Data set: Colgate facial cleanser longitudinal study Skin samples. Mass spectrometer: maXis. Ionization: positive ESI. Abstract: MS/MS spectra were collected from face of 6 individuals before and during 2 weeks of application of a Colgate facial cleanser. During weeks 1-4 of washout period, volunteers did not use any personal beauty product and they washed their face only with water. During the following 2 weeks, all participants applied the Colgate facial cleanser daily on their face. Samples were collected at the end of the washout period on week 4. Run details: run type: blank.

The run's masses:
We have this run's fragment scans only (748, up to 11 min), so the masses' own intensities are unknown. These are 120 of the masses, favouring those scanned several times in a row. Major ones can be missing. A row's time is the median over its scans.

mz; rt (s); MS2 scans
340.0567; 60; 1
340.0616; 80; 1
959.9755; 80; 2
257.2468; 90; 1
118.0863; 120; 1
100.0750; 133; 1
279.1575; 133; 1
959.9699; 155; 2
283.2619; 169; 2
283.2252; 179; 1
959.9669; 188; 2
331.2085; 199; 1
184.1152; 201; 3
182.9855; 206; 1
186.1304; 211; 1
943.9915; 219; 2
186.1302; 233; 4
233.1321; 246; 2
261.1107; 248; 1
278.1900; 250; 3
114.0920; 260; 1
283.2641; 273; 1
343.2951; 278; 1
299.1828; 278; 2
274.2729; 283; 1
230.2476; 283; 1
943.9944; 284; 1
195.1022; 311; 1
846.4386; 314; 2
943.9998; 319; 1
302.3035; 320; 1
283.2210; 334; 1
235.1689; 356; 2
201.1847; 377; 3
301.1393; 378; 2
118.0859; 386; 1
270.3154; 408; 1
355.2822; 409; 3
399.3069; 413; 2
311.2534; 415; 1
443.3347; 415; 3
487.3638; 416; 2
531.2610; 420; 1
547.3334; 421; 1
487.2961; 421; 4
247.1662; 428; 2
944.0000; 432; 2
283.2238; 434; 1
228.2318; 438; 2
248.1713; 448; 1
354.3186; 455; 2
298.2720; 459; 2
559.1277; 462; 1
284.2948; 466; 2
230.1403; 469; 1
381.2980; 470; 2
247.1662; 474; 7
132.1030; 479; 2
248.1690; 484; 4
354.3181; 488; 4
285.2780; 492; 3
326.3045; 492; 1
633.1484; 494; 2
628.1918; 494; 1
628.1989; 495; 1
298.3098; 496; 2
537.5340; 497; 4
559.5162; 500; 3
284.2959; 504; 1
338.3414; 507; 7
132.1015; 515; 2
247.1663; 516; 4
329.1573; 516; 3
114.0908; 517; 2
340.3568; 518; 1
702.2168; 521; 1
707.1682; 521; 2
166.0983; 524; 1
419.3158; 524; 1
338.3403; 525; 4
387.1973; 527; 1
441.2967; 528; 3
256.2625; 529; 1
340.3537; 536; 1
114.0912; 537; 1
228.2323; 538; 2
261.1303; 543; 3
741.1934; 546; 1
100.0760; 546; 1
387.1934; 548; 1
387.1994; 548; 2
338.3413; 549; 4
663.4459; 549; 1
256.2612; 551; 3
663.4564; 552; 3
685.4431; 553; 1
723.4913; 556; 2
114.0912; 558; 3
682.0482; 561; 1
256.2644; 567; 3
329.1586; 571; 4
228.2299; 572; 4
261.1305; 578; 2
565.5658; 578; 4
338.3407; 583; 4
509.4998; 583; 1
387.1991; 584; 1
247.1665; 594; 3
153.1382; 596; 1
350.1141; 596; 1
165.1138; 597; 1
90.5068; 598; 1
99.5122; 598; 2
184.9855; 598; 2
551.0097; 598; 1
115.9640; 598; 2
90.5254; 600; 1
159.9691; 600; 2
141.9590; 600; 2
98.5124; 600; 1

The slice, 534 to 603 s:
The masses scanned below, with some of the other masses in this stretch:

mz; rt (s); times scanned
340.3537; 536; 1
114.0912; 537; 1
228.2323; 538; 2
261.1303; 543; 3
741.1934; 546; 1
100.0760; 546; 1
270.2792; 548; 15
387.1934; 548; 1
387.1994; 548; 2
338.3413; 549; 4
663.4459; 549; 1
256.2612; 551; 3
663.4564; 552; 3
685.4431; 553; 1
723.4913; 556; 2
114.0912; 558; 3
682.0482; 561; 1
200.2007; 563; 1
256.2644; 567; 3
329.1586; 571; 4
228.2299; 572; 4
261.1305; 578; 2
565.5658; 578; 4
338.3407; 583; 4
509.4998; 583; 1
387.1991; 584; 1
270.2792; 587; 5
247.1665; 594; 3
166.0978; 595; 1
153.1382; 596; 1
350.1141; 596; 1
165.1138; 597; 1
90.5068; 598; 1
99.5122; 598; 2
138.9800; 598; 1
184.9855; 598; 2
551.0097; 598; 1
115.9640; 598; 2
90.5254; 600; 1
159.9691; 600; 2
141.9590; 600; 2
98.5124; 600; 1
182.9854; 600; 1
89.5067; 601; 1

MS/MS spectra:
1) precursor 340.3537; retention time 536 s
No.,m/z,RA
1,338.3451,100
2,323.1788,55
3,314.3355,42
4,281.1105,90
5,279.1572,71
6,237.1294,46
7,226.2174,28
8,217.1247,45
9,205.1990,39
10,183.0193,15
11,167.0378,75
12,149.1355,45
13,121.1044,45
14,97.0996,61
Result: Best ion formula, uncertain: C22H46NO+. A better scan would help confirm this.

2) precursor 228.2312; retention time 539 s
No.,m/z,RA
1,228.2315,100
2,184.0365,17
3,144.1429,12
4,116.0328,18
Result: Ion formula C14H30NO+; adduct and structure open. A better scan would help confirm this.

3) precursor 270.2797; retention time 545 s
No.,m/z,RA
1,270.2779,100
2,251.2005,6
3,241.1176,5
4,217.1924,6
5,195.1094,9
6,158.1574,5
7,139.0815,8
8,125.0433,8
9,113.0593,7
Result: Best ion formula, uncertain: C17H36NO+. A better scan would help confirm this.

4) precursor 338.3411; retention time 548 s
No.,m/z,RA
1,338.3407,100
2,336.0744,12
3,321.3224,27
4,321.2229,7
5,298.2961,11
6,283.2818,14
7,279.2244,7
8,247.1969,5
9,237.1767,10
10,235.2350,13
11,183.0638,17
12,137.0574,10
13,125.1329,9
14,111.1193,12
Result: Best ion formula, uncertain: C22H44NO+. A better scan would help confirm this.

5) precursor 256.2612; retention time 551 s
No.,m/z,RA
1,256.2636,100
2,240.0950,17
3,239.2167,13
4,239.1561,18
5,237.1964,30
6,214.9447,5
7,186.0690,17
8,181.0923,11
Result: Best ion formula, uncertain: C16H34NO+. A better scan would help confirm this.

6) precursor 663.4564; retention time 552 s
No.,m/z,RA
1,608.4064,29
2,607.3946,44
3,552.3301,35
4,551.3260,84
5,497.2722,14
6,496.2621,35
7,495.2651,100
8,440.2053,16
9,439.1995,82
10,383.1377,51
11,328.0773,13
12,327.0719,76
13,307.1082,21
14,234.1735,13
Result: Likely Tris(2,4-di-tert-butylphenyl)phosphate, CC(C)(C)c1ccc(OP(=O)(Oc2ccc(C(C)(C)C)cc2C(C)(C)C)Oc2ccc(C(C)(C)C)cc2C(C)(C)C)c(C(C)(C)C)c1 (C42H63O4P, [M+H]+). Estimated probability 0.80. Likely class: Organic phosphoric acids and derivatives.
Structure candidates for C42H63O4P [M+H]+, most likely first:
- Tris(2,4-di-tert-butylphenyl)phosphate, CC(C)(C)c1ccc(OP(=O)(Oc2ccc(C(C)(C)C)cc2C(C)(C)C)Oc2ccc(C(C)(C)C)cc2C(C)(C)C)c(C(C)(C)C)c1 (80%)
- none of these (20%)
Peak assignments:
- m/z 307.1082 C16H20O4P+
- m/z 383.1377 C22H24O4P+
- m/z 439.1995 C26H32O4P+
- m/z 495.2651 C30H40O4P+
- m/z 551.3260 C34H48O4P+
- m/z 607.3946 C38H56O4P+ (loss of C4H8)

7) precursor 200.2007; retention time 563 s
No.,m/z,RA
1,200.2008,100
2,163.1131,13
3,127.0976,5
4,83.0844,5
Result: Best ion formula, uncertain: C12H26NO+.

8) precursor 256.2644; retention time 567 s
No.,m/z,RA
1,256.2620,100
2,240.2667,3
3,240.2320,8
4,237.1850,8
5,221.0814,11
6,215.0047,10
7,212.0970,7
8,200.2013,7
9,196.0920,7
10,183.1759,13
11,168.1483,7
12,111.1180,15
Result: Best ion formula, uncertain: C16H34NO+. A better scan would help confirm this.

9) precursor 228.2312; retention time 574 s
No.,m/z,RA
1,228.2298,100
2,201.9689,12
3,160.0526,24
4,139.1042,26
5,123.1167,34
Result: Best ion formula, uncertain: C14H30NO+.

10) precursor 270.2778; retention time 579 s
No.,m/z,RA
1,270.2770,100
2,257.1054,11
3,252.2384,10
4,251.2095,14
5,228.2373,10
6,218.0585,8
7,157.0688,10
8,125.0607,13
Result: Best ion formula, uncertain: C17H36NO+. A better scan would help confirm this.

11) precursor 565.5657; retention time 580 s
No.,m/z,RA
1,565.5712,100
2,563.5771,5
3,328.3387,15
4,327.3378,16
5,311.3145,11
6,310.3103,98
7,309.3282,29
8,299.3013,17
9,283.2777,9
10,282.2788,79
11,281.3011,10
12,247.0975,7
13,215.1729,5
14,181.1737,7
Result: Candidate ion formulas, none certain: C36H73N2O2+ 0.43.

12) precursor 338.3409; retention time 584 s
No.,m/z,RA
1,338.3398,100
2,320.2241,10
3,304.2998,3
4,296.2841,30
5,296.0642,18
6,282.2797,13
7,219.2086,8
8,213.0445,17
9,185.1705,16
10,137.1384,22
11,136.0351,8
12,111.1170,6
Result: Ion formula C22H44NO+; adduct and structure open. A better scan would help confirm this.

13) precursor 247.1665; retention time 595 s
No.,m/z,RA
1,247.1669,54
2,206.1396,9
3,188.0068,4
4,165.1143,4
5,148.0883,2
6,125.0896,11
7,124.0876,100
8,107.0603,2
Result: Best ion formula, uncertain: C12H19N6+. A better scan would help confirm this. Estimated probability 0.90.
Peak assignments:
- m/z 124.0876 C6H10N3+
- m/z 206.1396 C10H16N5+ (loss of C2H3N)
- m/z 247.1669 C12H19N6+ (precursor)

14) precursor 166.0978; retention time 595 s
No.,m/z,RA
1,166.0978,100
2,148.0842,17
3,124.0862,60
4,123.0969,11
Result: Likely formula C8H11N3O ([M+H]+, ion C8H12N3O+). A better scan would help confirm this. Estimated probability 0.81.
Peak assignments:
- m/z 124.0862 C6H10N3+ (loss of C2H2O)
- m/z 166.0978 C8H12N3O+ (precursor)

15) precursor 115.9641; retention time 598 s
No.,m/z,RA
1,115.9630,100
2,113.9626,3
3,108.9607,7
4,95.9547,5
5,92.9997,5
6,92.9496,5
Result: Reads as inorganic or metal-containing ion. A better scan would help confirm this. Estimated probability 0.76.

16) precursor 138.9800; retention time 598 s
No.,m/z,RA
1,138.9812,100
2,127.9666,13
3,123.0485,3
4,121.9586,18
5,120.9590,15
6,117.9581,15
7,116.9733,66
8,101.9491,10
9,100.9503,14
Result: Reads as inorganic or metal-containing ion. A better scan would help confirm this. Estimated probability 0.51.

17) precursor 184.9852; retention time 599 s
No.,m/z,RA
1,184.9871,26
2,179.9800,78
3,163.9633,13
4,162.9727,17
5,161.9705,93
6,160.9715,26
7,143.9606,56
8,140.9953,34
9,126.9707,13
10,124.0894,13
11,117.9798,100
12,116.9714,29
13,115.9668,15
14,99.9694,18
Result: Reads as inorganic or metal-containing ion. Estimated probability 0.80.

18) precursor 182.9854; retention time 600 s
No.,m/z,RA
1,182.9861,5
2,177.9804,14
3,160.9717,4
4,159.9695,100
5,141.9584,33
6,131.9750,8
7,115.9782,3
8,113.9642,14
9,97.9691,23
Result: Reads as inorganic or metal-containing ion. Estimated probability 0.80.

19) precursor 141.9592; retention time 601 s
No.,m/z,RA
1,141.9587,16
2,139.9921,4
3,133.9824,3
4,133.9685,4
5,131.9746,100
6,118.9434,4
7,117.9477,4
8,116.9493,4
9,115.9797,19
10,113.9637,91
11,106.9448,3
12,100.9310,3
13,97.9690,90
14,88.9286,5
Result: Reads as inorganic or metal-containing ion. Estimated probability 0.80.

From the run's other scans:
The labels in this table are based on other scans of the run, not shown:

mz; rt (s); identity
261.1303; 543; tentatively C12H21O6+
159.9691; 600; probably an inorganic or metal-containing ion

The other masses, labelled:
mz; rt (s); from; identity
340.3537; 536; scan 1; tentatively C22H46NO+
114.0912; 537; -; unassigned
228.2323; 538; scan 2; probably C14H30NO+
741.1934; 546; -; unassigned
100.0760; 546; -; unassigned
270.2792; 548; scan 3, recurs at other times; tentatively C17H36NO+ (perhaps background, or a peak's tail)
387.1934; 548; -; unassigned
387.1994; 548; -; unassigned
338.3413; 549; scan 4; tentatively C22H44NO+
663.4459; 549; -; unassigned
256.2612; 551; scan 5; tentatively C16H34NO+
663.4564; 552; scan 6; likely Tris(2,4-di-tert-butylphenyl)phosphate, C42H63O4P [M+H]+, usually a lab contaminant
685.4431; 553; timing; probably [M+Na]+ of the molecule that gives 663.4564 (likely Tris(2,4-di-tert-butylphenyl)phosphate), usually a lab contaminant
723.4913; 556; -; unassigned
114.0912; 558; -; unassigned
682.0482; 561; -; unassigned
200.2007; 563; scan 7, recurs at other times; tentatively C12H26NO+ (perhaps background, or a peak's tail)
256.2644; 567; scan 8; tentatively C16H34NO+
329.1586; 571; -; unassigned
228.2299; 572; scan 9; tentatively C14H30NO+
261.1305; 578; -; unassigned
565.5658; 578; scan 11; unassigned
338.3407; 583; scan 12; probably C22H44NO+
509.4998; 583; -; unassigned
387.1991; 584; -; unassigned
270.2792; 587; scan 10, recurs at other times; tentatively C17H36NO+ (perhaps background, or a peak's tail)
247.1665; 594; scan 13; tentatively C12H19N6+
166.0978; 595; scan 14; probably C8H11N3O [M+H]+
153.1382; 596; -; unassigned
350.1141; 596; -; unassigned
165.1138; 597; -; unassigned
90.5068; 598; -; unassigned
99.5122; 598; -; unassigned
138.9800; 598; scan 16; probably an inorganic or metal-containing ion
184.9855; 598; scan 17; probably an inorganic or metal-containing ion
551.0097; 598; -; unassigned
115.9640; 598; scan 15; probably an inorganic or metal-containing ion
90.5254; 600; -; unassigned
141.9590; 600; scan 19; probably an inorganic or metal-containing ion
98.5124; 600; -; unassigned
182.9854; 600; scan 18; probably an inorganic or metal-containing ion
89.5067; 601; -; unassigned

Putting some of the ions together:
- At 552 s, 2 masses probably come from one molecule, likely Tris(2,4-di-tert-butylphenyl)phosphate (C42H63O4P), usually a lab contaminant: 663.4564 [M+H]+ and 685.4431 [M+Na]+.